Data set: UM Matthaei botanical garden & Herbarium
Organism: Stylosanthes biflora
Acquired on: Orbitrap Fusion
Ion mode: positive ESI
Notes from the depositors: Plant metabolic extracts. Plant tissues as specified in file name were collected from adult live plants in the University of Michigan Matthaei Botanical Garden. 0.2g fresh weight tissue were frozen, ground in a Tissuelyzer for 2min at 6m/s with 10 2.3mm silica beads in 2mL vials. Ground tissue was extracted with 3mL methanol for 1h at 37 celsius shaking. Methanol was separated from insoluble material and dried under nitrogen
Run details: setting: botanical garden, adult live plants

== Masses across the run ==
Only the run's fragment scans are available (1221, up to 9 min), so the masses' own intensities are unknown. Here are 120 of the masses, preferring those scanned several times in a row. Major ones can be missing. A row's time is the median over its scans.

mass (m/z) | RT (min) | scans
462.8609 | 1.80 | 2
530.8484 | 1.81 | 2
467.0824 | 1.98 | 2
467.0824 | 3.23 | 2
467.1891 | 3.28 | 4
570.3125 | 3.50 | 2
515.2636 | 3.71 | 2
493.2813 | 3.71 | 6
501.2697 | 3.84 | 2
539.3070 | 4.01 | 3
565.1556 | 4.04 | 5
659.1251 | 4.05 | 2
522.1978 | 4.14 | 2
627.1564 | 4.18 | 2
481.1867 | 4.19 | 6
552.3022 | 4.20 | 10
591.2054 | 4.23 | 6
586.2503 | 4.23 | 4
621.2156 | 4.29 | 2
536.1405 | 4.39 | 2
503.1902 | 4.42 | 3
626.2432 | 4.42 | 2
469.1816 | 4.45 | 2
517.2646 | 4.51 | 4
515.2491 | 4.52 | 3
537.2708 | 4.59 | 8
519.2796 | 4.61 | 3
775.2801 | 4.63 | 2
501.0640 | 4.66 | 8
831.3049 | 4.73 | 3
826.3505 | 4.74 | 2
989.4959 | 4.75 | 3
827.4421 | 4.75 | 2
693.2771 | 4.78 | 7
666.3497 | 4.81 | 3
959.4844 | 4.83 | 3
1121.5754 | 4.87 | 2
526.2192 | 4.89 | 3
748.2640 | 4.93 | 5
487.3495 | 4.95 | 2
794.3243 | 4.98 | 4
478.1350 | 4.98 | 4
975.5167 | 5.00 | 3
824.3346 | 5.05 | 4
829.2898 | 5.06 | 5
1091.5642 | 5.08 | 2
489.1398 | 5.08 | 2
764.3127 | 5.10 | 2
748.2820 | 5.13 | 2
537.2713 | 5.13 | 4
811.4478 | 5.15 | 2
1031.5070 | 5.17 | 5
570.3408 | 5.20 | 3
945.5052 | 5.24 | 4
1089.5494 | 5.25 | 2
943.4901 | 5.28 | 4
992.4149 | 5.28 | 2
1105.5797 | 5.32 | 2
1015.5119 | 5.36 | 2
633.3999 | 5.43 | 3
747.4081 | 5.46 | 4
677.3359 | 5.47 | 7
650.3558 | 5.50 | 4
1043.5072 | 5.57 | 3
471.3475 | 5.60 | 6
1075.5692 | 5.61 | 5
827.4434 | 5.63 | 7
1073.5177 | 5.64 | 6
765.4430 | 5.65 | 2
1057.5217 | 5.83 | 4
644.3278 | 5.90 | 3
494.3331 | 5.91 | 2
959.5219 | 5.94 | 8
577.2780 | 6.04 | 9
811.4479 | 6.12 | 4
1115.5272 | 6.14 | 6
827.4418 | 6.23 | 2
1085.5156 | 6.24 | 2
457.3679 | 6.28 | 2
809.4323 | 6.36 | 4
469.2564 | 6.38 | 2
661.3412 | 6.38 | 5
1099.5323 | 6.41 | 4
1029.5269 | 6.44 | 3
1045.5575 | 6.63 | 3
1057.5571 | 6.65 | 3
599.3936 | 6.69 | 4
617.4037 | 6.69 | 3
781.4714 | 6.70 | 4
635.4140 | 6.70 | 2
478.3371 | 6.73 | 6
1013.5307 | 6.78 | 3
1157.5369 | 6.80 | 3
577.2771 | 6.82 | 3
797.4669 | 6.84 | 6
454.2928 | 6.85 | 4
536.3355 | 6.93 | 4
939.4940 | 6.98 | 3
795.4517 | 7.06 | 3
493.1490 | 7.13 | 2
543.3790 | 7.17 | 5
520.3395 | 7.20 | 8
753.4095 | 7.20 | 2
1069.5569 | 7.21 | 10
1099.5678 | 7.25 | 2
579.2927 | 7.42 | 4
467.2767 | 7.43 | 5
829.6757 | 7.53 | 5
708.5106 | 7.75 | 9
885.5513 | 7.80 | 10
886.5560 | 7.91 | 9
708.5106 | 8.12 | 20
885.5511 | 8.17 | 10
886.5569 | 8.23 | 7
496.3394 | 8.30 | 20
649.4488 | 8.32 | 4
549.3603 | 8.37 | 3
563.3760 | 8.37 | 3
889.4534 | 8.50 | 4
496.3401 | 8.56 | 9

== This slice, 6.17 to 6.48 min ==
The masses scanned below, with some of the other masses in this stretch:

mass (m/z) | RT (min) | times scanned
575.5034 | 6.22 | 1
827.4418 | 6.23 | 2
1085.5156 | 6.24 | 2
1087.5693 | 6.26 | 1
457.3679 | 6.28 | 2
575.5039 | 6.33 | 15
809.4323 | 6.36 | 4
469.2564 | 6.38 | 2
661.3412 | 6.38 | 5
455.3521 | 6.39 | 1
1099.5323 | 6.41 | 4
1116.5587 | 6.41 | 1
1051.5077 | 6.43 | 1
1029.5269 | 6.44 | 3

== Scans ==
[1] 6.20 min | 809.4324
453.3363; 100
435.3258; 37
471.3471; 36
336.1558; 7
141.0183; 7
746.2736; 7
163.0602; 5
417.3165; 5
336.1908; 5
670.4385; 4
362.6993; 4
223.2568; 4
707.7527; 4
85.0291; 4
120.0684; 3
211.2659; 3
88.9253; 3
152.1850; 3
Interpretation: The ion is C42H65O15+.
Peak assignments:
471.3471 C30H47O4+
453.3363 C30H45O3+
435.3258 C30H43O2+
417.3165 C30H41O+
163.0602 C6H11O5+
141.0183 C6H5O4+
Possible structures for C42H64O15 [M+H]+ (probability):
CC12CC(OC1=O)C1(C)CCC3(C)C(=CCC4C5(C)CCC(OC6OC(C(=O)O)C(O)C(O)C6OC6OC(CO)C(O)C(O)C6O)C(C)(CO)C5CCC43C)C1C2: 0.26
CC1(C(=O)O)CCC2(C)CCC3(C)C(=C2C1)C=CC1C2(C)CCC(OC4OC(C(=O)O)C(O)C(O)C4OC4OC(CO)C(O)C(O)C4O)C(C)(CO)C2CCC13C (in silico): 0.07
none of these: 0.67

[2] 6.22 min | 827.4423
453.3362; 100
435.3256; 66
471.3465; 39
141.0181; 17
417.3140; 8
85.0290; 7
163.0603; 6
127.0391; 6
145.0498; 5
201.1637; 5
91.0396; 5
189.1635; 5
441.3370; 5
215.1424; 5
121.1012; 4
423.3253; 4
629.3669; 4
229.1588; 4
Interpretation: The ion is C42H67O16+.
Peak assignments:
471.3465 C30H47O4+
453.3362 C30H45O3+
441.3370 C29H45O3+
435.3256 C30H43O2+
417.3140 C30H41O+
215.1424 C15H19O+
201.1637 C15H21+
189.1635 C14H21+
163.0603 C6H11O5+
145.0498 C6H9O4+
141.0181 C6H5O4+
127.0391 C6H7O3+
91.0396 C3H7O3+
85.0290 C4H5O2+

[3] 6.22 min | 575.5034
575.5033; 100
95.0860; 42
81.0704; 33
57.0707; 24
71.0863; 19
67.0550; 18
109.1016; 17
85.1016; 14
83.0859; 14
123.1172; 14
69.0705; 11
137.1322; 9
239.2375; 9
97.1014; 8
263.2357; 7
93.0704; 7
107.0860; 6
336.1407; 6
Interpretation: Ion C37H67O4+, likely [M+H-H2O]+ of C37H68O5; structure open. Class: Glycerolipids.
Peak assignments:
575.5033 C37H67O4+ precursor
239.2375 C16H31O+
137.1322 C10H17+
123.1172 C9H15+
109.1016 C8H13+
107.0860 C8H11+
97.1014 C7H13+
95.0860 C7H11+
93.0704 C7H9+
85.1016 C6H13+
83.0859 C6H11+
81.0704 C6H9+
71.0863 C5H11+
69.0705 C5H9+
67.0550 C5H7+
57.0707 C4H9+

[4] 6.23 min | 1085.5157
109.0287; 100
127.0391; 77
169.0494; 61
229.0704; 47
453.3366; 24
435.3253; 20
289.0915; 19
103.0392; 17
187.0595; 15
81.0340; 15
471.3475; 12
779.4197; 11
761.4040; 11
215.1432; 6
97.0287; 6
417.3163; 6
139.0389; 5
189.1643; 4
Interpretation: Ion C53H81O23+, likely [M+H]+ of C53H80O23; structure open.
Peak assignments:
779.4197 C41H63O14+
471.3475 C30H47O4+
453.3366 C30H45O3+
435.3253 C30H43O2+
417.3163 C30H41O+
289.0915 C12H17O8+
229.0704 C10H13O6+
215.1432 C15H19O+
187.0595 C8H11O5+
169.0494 C8H9O4+
139.0389 C7H7O3+
127.0391 C6H7O3+
109.0287 C6H5O2+
103.0392 C4H7O3+
97.0287 C5H5O2+
81.0340 C5H5O+

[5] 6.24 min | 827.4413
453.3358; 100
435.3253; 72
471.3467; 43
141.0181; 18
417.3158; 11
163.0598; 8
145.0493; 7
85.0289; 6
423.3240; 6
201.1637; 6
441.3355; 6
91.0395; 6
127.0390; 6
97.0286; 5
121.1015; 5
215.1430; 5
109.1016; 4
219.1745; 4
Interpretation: The ion is C42H67O16+.
Peak assignments:
471.3467 C30H47O4+
453.3358 C30H45O3+
441.3355 C29H45O3+
435.3253 C30H43O2+
423.3240 C29H43O2+
417.3158 C30H41O+
219.1745 C15H23O+
215.1430 C15H19O+
201.1637 C15H21+
163.0598 C6H11O5+
145.0493 C6H9O4+
141.0181 C6H5O4+
127.0390 C6H7O3+
121.1015 C9H13+
109.1016 C8H13+
97.0286 C5H5O2+
91.0395 C3H7O3+
85.0289 C4H5O2+

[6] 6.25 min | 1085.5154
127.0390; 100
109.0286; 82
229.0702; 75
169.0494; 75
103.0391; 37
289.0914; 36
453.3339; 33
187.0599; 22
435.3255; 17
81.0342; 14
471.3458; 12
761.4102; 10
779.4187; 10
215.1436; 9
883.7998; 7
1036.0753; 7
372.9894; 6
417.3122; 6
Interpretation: Ion C53H81O23+, likely [M+H]+ of C53H80O23; structure open.
Peak assignments:
779.4187 C41H63O14+
761.4102 C41H61O13+
471.3458 C30H47O4+
435.3255 C30H43O2+
289.0914 C12H17O8+
229.0702 C10H13O6+
215.1436 C15H19O+
187.0599 C8H11O5+
169.0494 C8H9O4+
127.0390 C6H7O3+
109.0286 C6H5O2+
103.0391 C4H7O3+
81.0342 C5H5O+

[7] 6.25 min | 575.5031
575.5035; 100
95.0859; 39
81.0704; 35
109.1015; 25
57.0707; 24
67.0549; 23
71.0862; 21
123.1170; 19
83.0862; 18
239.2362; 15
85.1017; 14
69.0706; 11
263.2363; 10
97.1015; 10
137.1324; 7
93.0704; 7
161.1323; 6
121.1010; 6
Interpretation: Ion C37H67O4+, likely [M+H-H2O]+ of C37H68O5; structure open. Class: Glycerolipids.
Peak assignments:
575.5035 C37H67O4+ precursor
263.2363 C18H31O+
239.2362 C16H31O+
161.1323 C12H17+
137.1324 C10H17+
123.1170 C9H15+
121.1010 C9H13+
109.1015 C8H13+
97.1015 C7H13+
95.0859 C7H11+
93.0704 C7H9+
85.1017 C6H13+
83.0862 C6H11+
81.0704 C6H9+
71.0862 C5H11+
69.0706 C5H9+
67.0549 C5H7+
57.0707 C4H9+

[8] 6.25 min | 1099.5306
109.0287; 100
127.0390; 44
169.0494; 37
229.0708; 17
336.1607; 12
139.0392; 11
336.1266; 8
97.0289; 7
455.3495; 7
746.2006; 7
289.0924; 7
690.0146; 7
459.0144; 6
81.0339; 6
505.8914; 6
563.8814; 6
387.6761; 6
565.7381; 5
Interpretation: The ion is C54H83O23+.
Peak assignments:
289.0924 C12H17O8+
229.0708 C10H13O6+
169.0494 C8H9O4+
139.0392 C7H7O3+
127.0390 C6H7O3+
109.0287 C6H5O2+
97.0289 C5H5O2+
81.0339 C5H5O+

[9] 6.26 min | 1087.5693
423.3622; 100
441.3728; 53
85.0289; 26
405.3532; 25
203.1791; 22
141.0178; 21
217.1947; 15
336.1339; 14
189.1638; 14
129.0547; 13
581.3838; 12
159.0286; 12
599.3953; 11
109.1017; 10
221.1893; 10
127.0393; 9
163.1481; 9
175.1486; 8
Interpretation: Ion C54H87O22+, likely [M+H-H2O]+ of C54H88O23; structure open.
Peak assignments:
599.3953 C36H55O7+
441.3728 C30H49O2+
423.3622 C30H47O+
405.3532 C30H45+
221.1893 C15H25O+
217.1947 C16H25+
203.1791 C15H23+
189.1638 C14H21+
175.1486 C13H19+
163.1481 C12H19+
159.0286 C6H7O5+
141.0178 C6H5O4+
129.0547 C6H9O3+
127.0393 C6H7O3+
109.1017 C8H13+
85.0289 C4H5O2+
Possible structures for C54H88O23 [M+H-H2O]+ (probability):
Primulic acid, CC1OC(OC2C(OC3CCC4(C)C(CCC5(C)C4CC=C4C6CC(C)(C)CCC6(CO)C(O)CC45C)C3(C)C)OC(C(=O)O)C(OC3OC(COC4OC(CO)C(O)C(O)C4O)C(O)C(O)C3O)C2O)C(O)C(O)C1O: 0.20
none of these: 0.80

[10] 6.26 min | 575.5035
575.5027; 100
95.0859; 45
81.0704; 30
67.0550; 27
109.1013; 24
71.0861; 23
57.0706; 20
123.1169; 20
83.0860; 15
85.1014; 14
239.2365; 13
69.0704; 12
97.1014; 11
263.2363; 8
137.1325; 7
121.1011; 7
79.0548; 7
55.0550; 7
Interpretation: Ion C37H67O4+, likely [M+H-H2O]+ of C37H68O5; structure open. Class: Glycerolipids.
Peak assignments:
575.5027 C37H67O4+ precursor
263.2363 C18H31O+
239.2365 C16H31O+
137.1325 C10H17+
123.1169 C9H15+
121.1011 C9H13+
109.1013 C8H13+
97.1014 C7H13+
95.0859 C7H11+
85.1014 C6H13+
83.0860 C6H11+
81.0704 C6H9+
79.0548 C6H7+
71.0861 C5H11+
69.0704 C5H9+
67.0550 C5H7+
57.0706 C4H9+
55.0550 C4H7+

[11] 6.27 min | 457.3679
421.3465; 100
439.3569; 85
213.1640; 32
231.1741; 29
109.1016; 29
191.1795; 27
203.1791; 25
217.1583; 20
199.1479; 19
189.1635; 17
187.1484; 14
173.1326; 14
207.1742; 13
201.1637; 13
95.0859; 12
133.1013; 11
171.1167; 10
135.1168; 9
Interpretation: The ion is C30H49O3+.
Peak assignments:
439.3569 C30H47O2+ (loss of H2O)
421.3465 C30H45O+ (loss of 2 H2O)
231.1741 C16H23O+
217.1583 C15H21O+
213.1640 C16H21+
207.1742 C14H23O+
203.1791 C15H23+
201.1637 C15H21+
199.1479 C15H19+
191.1795 C14H23+
189.1635 C14H21+
187.1484 C14H19+
173.1326 C13H17+
171.1167 C13H15+
135.1168 C10H15+
133.1013 C10H13+
109.1016 C8H13+
95.0859 C7H11+

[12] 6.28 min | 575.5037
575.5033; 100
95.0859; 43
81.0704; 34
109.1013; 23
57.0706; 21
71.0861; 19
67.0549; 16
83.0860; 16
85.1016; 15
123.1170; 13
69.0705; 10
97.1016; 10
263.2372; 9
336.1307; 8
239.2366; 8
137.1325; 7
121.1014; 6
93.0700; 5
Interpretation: Ion C37H67O4+, likely [M+H-H2O]+ of C37H68O5; structure open.
Peak assignments:
575.5033 C37H67O4+ precursor
263.2372 C18H31O+
239.2366 C16H31O+
137.1325 C10H17+
123.1170 C9H15+
121.1014 C9H13+
109.1013 C8H13+
97.1016 C7H13+
95.0859 C7H11+
93.0700 C7H9+
85.1016 C6H13+
83.0860 C6H11+
81.0704 C6H9+
71.0861 C5H11+
69.0705 C5H9+
67.0549 C5H7+
57.0706 C4H9+

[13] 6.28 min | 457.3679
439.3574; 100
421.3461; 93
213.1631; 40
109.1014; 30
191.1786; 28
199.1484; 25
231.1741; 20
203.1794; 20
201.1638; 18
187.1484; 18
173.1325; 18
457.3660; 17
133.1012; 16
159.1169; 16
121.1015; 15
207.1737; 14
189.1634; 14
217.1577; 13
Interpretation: The ion is C30H49O3+.
Peak assignments:
457.3660 C30H49O3+ precursor
439.3574 C30H47O2+ (loss of H2O)
421.3461 C30H45O+ (loss of 2 H2O)
231.1741 C16H23O+
213.1631 C16H21+
207.1737 C14H23O+
203.1794 C15H23+
201.1638 C15H21+
199.1484 C15H19+
191.1786 C14H23+
189.1634 C14H21+
187.1484 C14H19+
173.1325 C13H17+
159.1169 C12H15+
133.1012 C10H13+
121.1015 C9H13+
109.1014 C8H13+

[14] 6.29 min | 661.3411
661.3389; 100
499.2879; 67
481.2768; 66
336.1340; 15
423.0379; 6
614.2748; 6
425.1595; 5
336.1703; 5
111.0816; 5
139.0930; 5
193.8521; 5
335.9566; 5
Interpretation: Neutral losses: C6H10O5 to 499.2879, C6H12O6 to 481.2768.

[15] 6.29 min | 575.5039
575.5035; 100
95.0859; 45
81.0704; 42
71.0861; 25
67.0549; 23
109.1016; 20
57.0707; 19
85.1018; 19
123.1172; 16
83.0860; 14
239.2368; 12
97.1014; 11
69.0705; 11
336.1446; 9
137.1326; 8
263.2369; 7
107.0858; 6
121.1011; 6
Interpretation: Ion C37H67O4+, likely [M+H-H2O]+ of C37H68O5; structure open. Class: Glycerolipids.
Peak assignments:
575.5035 C37H67O4+ precursor
263.2369 C18H31O+
239.2368 C16H31O+
137.1326 C10H17+
123.1172 C9H15+
121.1011 C9H13+
109.1016 C8H13+
107.0858 C8H11+
97.1014 C7H13+
95.0859 C7H11+
85.1018 C6H13+
83.0860 C6H11+
81.0704 C6H9+
71.0861 C5H11+
69.0705 C5H9+
67.0549 C5H7+
57.0707 C4H9+

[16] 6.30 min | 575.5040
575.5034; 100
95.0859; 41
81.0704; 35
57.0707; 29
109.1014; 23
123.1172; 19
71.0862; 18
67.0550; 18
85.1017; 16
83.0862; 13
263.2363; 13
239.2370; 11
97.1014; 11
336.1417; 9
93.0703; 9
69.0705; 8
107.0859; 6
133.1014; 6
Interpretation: Ion C37H67O4+, likely [M+H-H2O]+ of C37H68O5; structure open. Class: Glycerolipids.
Peak assignments:
575.5034 C37H67O4+ precursor
263.2363 C18H31O+
239.2370 C16H31O+
133.1014 C10H13+
123.1172 C9H15+
109.1014 C8H13+
107.0859 C8H11+
97.1014 C7H13+
95.0859 C7H11+
93.0703 C7H9+
85.1017 C6H13+
83.0862 C6H11+
81.0704 C6H9+
71.0862 C5H11+
69.0705 C5H9+
67.0550 C5H7+
57.0707 C4H9+

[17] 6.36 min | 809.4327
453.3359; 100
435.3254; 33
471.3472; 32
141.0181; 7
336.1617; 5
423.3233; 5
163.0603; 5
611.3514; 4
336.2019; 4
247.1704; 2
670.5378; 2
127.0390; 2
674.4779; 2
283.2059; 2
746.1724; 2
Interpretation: The ion is C42H65O15+.
Peak assignments:
471.3472 C30H47O4+
453.3359 C30H45O3+
435.3254 C30H43O2+
163.0603 C6H11O5+
141.0181 C6H5O4+
Possible structures for C42H64O15 [M+H]+ (probability):
CC12CC(OC1=O)C1(C)CCC3(C)C(=CCC4C5(C)CCC(OC6OC(C(=O)O)C(O)C(O)C6OC6OC(CO)C(O)C(O)C6O)C(C)(CO)C5CCC43C)C1C2: 0.26
CC1(C(=O)O)CCC2(C)CCC3(C)C(=C2C1)C=CC1C2(C)CCC(OC4OC(C(=O)O)C(O)C(O)C4OC4OC(CO)C(O)C(O)C4O)C(C)(CO)C2CCC13C (in silico): 0.07
none of these: 0.67

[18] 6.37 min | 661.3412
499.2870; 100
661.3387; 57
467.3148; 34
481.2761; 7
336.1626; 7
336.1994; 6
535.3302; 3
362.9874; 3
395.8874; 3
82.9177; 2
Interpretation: Tentative composition C30H54NaO14+. A better scan would help confirm this.
Peak assignments:
661.3387 C30H54NaO14+ precursor
499.2870 C24H44NaO9+
481.2761 C24H42NaO8+

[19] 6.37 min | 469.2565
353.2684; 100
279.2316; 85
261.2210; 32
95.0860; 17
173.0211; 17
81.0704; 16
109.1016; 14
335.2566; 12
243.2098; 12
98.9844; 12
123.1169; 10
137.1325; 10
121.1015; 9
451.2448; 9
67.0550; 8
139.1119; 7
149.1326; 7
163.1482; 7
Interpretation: Low-mass fragments fit 163.1482 C12H19+, 149.1326 C11H17+, 139.1119 C9H15O+, 137.1325 C10H17+, 123.1169 C9H15+, 121.1015 C9H13+, 109.1016 C8H13+, 95.0860 C7H11+, 81.0704 C6H9+, 67.0550 C5H7+. Formula candidates: C26H38NaO6+, score 0.45.

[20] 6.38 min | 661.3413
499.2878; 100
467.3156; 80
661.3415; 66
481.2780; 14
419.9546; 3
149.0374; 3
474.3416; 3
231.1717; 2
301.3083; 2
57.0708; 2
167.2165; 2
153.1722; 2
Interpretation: Tentative composition C30H54NaO14+. A better scan would help confirm this.
Peak assignments:
661.3415 C30H54NaO14+ precursor
499.2878 C24H44NaO9+
481.2780 C24H42NaO8+

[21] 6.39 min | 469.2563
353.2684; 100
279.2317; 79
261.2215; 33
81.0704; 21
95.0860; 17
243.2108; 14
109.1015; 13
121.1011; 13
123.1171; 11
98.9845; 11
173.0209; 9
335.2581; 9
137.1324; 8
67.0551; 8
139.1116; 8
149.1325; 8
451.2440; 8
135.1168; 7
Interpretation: Low-mass fragments fit 149.1325 C11H17+, 137.1324 C10H17+, 135.1168 C10H15+, 123.1171 C9H15+, 121.1011 C9H13+, 109.1015 C8H13+, 95.0860 C7H11+, 81.0704 C6H9+, 67.0551 C5H7+. Formula candidates: C26H38NaO6+, score 0.45; C23H37N2O8+, score 0.11.

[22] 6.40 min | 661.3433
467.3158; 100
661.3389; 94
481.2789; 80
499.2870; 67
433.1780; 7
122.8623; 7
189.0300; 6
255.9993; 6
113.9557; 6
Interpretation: Tentative composition C30H54NaO14+. A better scan would help confirm this.
Peak assignments:
661.3389 C30H54NaO14+ precursor
499.2870 C24H44NaO9+
481.2789 C24H42NaO8+

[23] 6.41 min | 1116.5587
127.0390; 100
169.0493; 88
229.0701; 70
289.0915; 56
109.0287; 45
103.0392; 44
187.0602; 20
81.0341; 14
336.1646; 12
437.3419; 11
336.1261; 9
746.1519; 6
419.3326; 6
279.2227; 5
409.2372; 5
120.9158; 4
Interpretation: The ion is C54H86NO23+. Another ion of the same compound would help confirm this.
Peak assignments:
437.3419 C30H45O2+
419.3326 C30H43O+
409.2372 C26H33O4+
336.1646 C14H26NO8+
289.0915 C12H17O8+
229.0701 C10H13O6+
187.0602 C8H11O5+
169.0493 C8H9O4+
127.0390 C6H7O3+
109.0287 C6H5O2+
103.0392 C4H7O3+
81.0341 C5H5O+

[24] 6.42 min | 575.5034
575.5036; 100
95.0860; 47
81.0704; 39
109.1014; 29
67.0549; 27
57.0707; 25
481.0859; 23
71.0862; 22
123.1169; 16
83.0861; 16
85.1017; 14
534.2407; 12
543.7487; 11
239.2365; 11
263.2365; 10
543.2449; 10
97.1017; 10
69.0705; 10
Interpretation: Ion C37H67O4+, likely [M+H-H2O]+ of C37H68O5; structure open. Class: Glycerolipids.
Peak assignments:
575.5036 C37H67O4+ precursor
263.2365 C18H31O+
239.2365 C16H31O+
123.1169 C9H15+
109.1014 C8H13+
97.1017 C7H13+
95.0860 C7H11+
85.1017 C6H13+
83.0861 C6H11+
81.0704 C6H9+
71.0862 C5H11+
69.0705 C5H9+
67.0549 C5H7+
57.0707 C4H9+

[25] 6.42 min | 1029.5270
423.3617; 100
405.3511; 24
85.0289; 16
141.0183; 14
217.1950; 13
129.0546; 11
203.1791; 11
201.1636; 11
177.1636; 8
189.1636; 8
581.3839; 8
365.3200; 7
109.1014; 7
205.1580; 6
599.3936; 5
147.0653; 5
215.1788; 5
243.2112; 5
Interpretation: [M+H]+ of C51H80O21; probably Pisumsaponin I, CC1OC(OC2C(OC3C(OC4CCC5(C)C(CCC6(C)C5CC=C5C7CC(C)(C)CC(OC(=O)CC(=O)O)C7(C)CCC56C)C4(C)CO)OC(C(=O)O)C(O)C3O)OC(CO)C(O)C2O)C(O)C(O)C1O or a near isomer. Class: Prenol lipids.
Peak assignments:
599.3936 C36H55O7+
581.3839 C36H53O6+
423.3617 C30H47O+
405.3511 C30H45+
365.3200 C27H41+
243.2112 C18H27+
217.1950 C16H25+
215.1788 C16H23+
205.1580 C14H21O+
203.1791 C15H23+
201.1636 C15H21+
189.1636 C14H21+
177.1636 C13H21+
147.0653 C6H11O4+
141.0183 C6H5O4+
129.0546 C6H9O3+
109.1014 C8H13+
85.0289 C4H5O2+
Possible structures for C51H80O21 [M+H]+ (probability):
Pisumsaponin I, CC1OC(OC2C(OC3C(OC4CCC5(C)C(CCC6(C)C5CC=C5C7CC(C)(C)CC(OC(=O)CC(=O)O)C7(C)CCC56C)C4(C)CO)OC(C(=O)O)C(O)C3O)OC(CO)C(O)C2O)C(O)C(O)C1O: 0.08
3-(4'O-Malonyl)Rha(1-2)Gal(1-2)GluA-Soyasaponenol B( NMR), CC1OC(OC2C(OC3C(OC4CCC5(C)C(CCC6(C)C5CC=C5C7CC(C)(C)CC(O)C7(C)CCC56C)C4(C)CO)OC(C(=O)O)C(O)C3O)OC(CO)C(O)C2O)C(O)C(O)C1OC(=O)CC(=O)O: 0.06
none of these: 0.86

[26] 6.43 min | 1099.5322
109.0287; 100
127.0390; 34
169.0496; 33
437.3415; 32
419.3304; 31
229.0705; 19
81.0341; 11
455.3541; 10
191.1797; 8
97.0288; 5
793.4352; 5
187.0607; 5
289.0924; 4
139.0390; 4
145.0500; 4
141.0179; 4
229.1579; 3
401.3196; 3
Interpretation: The ion is C54H83O23+.
Peak assignments:
793.4352 C42H65O14+
455.3541 C30H47O3+
437.3415 C30H45O2+
419.3304 C30H43O+
289.0924 C12H17O8+
229.0705 C10H13O6+
191.1797 C14H23+
187.0607 C8H11O5+
169.0496 C8H9O4+
145.0500 C6H9O4+
139.0390 C7H7O3+
127.0390 C6H7O3+
109.0287 C6H5O2+
97.0288 C5H5O2+
81.0341 C5H5O+

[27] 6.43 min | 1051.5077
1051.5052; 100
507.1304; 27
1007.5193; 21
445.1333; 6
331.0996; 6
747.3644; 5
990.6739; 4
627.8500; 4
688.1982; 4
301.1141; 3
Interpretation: Appears at about the same time as scan 25, and together they fit one molecule, C51H80O21, as [M+H]+ there and [M+Na]+ here. [M+Na]+ of C51H80O21; a weak lead is Pisumsaponin I, CC1OC(OC2C(OC3C(OC4CCC5(C)C(CCC6(C)C5CC=C5C7CC(C)(C)CC(OC(=O)CC(=O)O)C7(C)CCC56C)C4(C)CO)OC(C(=O)O)C(O)C3O)OC(CO)C(O)C2O)C(O)C(O)C1O or something close to it. Class: Prenol lipids.
Peak assignments:
1051.5052 C51H80NaO21+ precursor
1007.5193 C50H80NaO19+ (loss of CO2)
331.0996 C12H20NaO9+
301.1141 C10H21O10+
Possible structures for C51H80O21 [M+Na]+ (probability):
Pisumsaponin I, CC1OC(OC2C(OC3C(OC4CCC5(C)C(CCC6(C)C5CC=C5C7CC(C)(C)CC(OC(=O)CC(=O)O)C7(C)CCC56C)C4(C)CO)OC(C(=O)O)C(O)C3O)OC(CO)C(O)C2O)C(O)C(O)C1O: 0.24
3-(4'O-Malonyl)Rha(1-2)Gal(1-2)GluA-Soyasaponenol B( NMR), CC1OC(OC2C(OC3C(OC4CCC5(C)C(CCC6(C)C5CC=C5C7CC(C)(C)CC(O)C7(C)CCC56C)C4(C)CO)OC(C(=O)O)C(O)C3O)OC(CO)C(O)C2O)C(O)C(O)C1OC(=O)CC(=O)O: 0.08
CC1OC(OC2CCC3(C)C(CCC4(C)C3C=CC35OCC6(CCC(C)(C)CC63)C(O)CC45C)C2(C)CO)C(OC2OC(COC(=O)CC(=O)O)C(O)C(O)C2O)C(OC2OC(CO)C(O)C(O)C2O)C1O: 0.06
none of these: 0.62

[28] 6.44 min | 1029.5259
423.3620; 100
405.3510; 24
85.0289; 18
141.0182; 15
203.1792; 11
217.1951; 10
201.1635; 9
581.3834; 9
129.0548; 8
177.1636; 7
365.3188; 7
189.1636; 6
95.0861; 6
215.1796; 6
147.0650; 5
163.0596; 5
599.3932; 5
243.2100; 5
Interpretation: [M+H]+ of C51H80O21; probably Pisumsaponin I, CC1OC(OC2C(OC3C(OC4CCC5(C)C(CCC6(C)C5CC=C5C7CC(C)(C)CC(OC(=O)CC(=O)O)C7(C)CCC56C)C4(C)CO)OC(C(=O)O)C(O)C3O)OC(CO)C(O)C2O)C(O)C(O)C1O or a near isomer. Class: Prenol lipids.
Peak assignments:
599.3932 C36H55O7+
581.3834 C36H53O6+
423.3620 C30H47O+
405.3510 C30H45+
365.3188 C27H41+
243.2100 C18H27+
217.1951 C16H25+
215.1796 C16H23+
203.1792 C15H23+
201.1635 C15H21+
189.1636 C14H21+
177.1636 C13H21+
163.0596 C6H11O5+
147.0650 C6H11O4+
141.0182 C6H5O4+
129.0548 C6H9O3+
95.0861 C7H11+
85.0289 C4H5O2+
Possible structures for C51H80O21 [M+H]+ (probability):
Pisumsaponin I, CC1OC(OC2C(OC3C(OC4CCC5(C)C(CCC6(C)C5CC=C5C7CC(C)(C)CC(OC(=O)CC(=O)O)C7(C)CCC56C)C4(C)CO)OC(C(=O)O)C(O)C3O)OC(CO)C(O)C2O)C(O)C(O)C1O: 0.08
3-(4'O-Malonyl)Rha(1-2)Gal(1-2)GluA-Soyasaponenol B( NMR), CC1OC(OC2C(OC3C(OC4CCC5(C)C(CCC6(C)C5CC=C5C7CC(C)(C)CC(O)C7(C)CCC56C)C4(C)CO)OC(C(=O)O)C(O)C3O)OC(CO)C(O)C2O)C(O)C(O)C1OC(=O)CC(=O)O: 0.06
none of these: 0.86

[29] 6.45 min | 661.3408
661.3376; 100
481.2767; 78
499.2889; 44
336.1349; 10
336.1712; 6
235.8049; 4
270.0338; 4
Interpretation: Tentative composition C30H54NaO14+. A better scan would help confirm this.
Peak assignments:
661.3376 C30H54NaO14+ precursor
499.2889 C24H44NaO9+
481.2767 C24H42NaO8+

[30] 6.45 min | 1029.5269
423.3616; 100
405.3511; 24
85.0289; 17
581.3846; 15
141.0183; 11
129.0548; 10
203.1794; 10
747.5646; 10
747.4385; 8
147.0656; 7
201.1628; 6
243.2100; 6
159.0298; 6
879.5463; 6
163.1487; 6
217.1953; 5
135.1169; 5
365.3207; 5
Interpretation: [M+H]+ of C51H80O21; probably Pisumsaponin I, CC1OC(OC2C(OC3C(OC4CCC5(C)C(CCC6(C)C5CC=C5C7CC(C)(C)CC(OC(=O)CC(=O)O)C7(C)CCC56C)C4(C)CO)OC(C(=O)O)C(O)C3O)OC(CO)C(O)C2O)C(O)C(O)C1O or a near isomer. Class: Prenol lipids.
Peak assignments:
879.5463 C48H79O14+
747.4385 C34H67O17+
581.3846 C36H53O6+
423.3616 C30H47O+
405.3511 C30H45+
365.3207 C27H41+
243.2100 C18H27+
217.1953 C16H25+
203.1794 C15H23+
163.1487 C12H19+
159.0298 C6H7O5+
147.0656 C6H11O4+
141.0183 C6H5O4+
135.1169 C10H15+
129.0548 C6H9O3+
85.0289 C4H5O2+
Possible structures for C51H80O21 [M+H]+ (probability):
Pisumsaponin I, CC1OC(OC2C(OC3C(OC4CCC5(C)C(CCC6(C)C5CC=C5C7CC(C)(C)CC(OC(=O)CC(=O)O)C7(C)CCC56C)C4(C)CO)OC(C(=O)O)C(O)C3O)OC(CO)C(O)C2O)C(O)C(O)C1O: 0.08
3-(4'O-Malonyl)Rha(1-2)Gal(1-2)GluA-Soyasaponenol B( NMR), CC1OC(OC2C(OC3C(OC4CCC5(C)C(CCC6(C)C5CC=C5C7CC(C)(C)CC(O)C7(C)CCC56C)C4(C)CO)OC(C(=O)O)C(O)C3O)OC(CO)C(O)C2O)C(O)C(O)C1OC(=O)CC(=O)O: 0.06
none of these: 0.86

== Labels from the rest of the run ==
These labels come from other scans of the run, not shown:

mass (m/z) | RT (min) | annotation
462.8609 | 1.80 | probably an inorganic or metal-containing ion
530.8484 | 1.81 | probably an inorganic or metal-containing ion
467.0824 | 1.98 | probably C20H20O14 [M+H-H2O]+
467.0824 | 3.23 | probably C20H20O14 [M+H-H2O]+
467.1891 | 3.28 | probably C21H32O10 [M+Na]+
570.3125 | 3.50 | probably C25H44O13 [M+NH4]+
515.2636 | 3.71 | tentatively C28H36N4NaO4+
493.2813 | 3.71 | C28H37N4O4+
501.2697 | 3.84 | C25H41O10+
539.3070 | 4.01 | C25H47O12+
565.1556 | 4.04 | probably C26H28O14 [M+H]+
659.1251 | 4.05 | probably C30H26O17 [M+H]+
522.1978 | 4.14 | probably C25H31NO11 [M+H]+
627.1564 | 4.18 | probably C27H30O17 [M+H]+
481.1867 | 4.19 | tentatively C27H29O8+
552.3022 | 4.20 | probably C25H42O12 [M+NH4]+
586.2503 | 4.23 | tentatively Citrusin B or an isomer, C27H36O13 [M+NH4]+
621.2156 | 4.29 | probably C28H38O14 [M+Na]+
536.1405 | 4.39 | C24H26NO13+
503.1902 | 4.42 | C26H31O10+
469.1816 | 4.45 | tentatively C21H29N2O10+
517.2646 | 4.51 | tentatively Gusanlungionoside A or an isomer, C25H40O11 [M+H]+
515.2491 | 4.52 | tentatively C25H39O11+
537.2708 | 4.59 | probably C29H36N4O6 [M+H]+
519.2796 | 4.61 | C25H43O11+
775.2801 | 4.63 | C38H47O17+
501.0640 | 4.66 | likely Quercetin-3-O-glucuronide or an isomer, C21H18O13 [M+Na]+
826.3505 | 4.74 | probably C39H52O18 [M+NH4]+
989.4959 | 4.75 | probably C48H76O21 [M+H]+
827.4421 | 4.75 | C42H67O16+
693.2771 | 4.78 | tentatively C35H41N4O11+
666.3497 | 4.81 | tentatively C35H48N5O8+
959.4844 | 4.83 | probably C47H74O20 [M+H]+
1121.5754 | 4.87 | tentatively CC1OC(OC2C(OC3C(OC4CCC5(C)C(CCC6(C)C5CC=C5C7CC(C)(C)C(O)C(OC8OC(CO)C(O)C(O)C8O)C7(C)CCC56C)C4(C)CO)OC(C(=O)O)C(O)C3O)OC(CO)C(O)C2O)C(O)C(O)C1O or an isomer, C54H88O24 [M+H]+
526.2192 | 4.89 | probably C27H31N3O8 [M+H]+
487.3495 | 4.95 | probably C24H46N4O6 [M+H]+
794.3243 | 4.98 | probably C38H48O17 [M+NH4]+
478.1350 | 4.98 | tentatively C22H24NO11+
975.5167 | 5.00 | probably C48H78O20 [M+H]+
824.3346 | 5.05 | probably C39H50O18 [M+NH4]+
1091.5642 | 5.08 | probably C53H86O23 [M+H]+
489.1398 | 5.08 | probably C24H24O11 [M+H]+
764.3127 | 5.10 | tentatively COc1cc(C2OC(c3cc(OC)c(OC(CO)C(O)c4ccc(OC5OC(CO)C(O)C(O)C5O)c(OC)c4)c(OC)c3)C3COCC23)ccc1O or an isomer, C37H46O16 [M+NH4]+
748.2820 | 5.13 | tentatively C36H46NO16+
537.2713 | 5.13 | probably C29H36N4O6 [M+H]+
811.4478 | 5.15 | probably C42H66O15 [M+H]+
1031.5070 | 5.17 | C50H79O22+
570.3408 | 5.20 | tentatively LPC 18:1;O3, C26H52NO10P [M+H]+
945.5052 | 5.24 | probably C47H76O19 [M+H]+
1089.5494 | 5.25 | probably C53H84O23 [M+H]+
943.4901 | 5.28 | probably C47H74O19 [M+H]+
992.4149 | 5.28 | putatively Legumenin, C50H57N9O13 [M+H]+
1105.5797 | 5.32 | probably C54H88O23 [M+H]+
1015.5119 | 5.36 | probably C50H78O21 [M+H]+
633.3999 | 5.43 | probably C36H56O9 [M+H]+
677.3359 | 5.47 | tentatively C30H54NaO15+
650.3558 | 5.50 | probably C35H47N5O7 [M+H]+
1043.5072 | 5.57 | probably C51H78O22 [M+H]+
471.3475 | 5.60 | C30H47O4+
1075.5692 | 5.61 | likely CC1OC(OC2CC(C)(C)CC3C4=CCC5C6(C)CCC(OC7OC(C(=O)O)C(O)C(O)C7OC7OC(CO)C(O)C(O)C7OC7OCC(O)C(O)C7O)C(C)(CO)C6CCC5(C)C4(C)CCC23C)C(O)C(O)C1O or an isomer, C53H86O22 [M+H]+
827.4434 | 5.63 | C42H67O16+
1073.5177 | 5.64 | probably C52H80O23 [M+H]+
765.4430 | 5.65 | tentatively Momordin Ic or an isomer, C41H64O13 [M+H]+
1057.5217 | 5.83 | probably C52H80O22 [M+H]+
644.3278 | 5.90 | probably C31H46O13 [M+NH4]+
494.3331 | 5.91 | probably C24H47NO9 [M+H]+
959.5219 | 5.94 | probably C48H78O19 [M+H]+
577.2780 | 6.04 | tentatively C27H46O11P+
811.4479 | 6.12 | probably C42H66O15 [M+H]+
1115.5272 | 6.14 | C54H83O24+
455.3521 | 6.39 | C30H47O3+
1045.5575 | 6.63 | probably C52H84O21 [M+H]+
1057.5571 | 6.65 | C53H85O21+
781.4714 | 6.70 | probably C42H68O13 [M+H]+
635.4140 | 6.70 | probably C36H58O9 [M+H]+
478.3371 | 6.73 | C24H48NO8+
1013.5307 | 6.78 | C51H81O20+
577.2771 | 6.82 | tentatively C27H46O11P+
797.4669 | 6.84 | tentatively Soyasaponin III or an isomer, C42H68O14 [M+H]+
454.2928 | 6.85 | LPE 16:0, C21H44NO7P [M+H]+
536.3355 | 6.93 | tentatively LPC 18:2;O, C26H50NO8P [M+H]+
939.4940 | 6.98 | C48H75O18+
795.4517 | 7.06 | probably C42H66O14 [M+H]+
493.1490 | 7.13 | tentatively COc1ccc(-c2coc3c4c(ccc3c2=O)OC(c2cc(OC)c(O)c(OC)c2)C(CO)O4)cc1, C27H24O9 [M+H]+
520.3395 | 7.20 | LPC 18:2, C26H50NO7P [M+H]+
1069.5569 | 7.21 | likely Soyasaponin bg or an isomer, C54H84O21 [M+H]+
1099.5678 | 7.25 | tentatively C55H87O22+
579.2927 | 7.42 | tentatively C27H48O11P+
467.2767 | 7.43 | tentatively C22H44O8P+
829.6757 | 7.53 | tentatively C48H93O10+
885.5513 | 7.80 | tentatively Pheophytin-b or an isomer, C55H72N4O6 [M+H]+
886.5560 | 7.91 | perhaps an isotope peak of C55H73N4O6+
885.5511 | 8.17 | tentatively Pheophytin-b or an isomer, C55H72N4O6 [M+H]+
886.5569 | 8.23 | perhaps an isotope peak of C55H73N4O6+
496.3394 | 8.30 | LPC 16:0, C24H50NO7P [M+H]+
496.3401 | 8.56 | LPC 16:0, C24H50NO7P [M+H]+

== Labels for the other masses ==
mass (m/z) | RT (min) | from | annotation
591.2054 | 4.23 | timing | probably [M+Na]+ of the molecule that gives 586.2503 (tentatively Citrusin B or an isomer)
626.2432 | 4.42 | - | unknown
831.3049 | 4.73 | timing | probably [M+Na]+ of the molecule that gives 826.3505 (C39H52O18)
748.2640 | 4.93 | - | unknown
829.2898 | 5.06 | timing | probably [M+Na]+ of the molecule that gives 824.3346 (C39H50O18)
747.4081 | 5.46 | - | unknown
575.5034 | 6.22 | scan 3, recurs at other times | probably C37H68O5 [M+H-H2O]+ (perhaps background, or a peak's tail)
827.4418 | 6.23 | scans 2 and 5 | C42H67O16+
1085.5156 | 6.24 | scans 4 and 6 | probably C53H80O23 [M+H]+
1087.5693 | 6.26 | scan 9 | probably C54H88O23 [M+H-H2O]+
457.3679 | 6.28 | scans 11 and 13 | C30H49O3+
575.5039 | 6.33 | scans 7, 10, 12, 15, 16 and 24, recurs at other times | probably C37H68O5 [M+H-H2O]+ (perhaps background, or a peak's tail)
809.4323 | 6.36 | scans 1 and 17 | C42H65O15+
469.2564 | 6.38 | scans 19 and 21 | unknown
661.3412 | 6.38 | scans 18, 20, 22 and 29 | tentatively C30H54NaO14+
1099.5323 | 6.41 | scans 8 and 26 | C54H83O23+
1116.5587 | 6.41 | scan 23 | probably C54H86NO23+
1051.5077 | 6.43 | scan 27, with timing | probably [M+Na]+ of the molecule that gives 1029.5269 (likely Pisumsaponin I or an isomer)
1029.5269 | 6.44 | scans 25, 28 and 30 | likely Pisumsaponin I or an isomer, C51H80O21 [M+H]+
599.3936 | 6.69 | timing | probably [M+H-2H2O]+ of the molecule that gives 635.4140 (C36H58O9)
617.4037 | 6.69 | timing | probably [M+H-H2O]+ of the molecule that gives 635.4140 (C36H58O9)
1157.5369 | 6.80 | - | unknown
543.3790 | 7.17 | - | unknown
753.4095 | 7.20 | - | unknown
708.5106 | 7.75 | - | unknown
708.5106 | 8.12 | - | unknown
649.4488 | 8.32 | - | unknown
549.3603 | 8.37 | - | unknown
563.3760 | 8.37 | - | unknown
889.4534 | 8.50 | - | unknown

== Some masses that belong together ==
- At 4.23 min, 2 masses probably come from one molecule, tentatively Citrusin B or an isomer (C27H36O13): 586.2503 [M+NH4]+ and 591.2054 [M+Na]+.
- At 4.74 min, 2 masses probably come from one molecule, C39H52O18: 826.3505 [M+NH4]+ and 831.3049 [M+Na]+.
- At 5.05 min, 2 masses probably come from one molecule, C39H50O18: 824.3346 [M+NH4]+ and 829.2898 [M+Na]+.
- At 6.44 min, 2 masses probably come from one molecule, likely Pisumsaponin I or an isomer (C51H80O21): 1029.5269 [M+H]+ and 1051.5077 [M+Na]+.
- At 6.70 min, 3 masses probably come from one molecule, C36H58O9: 635.4140 [M+H]+, 617.4037 [M+H-H2O]+ and 599.3936 [M+H-2H2O]+.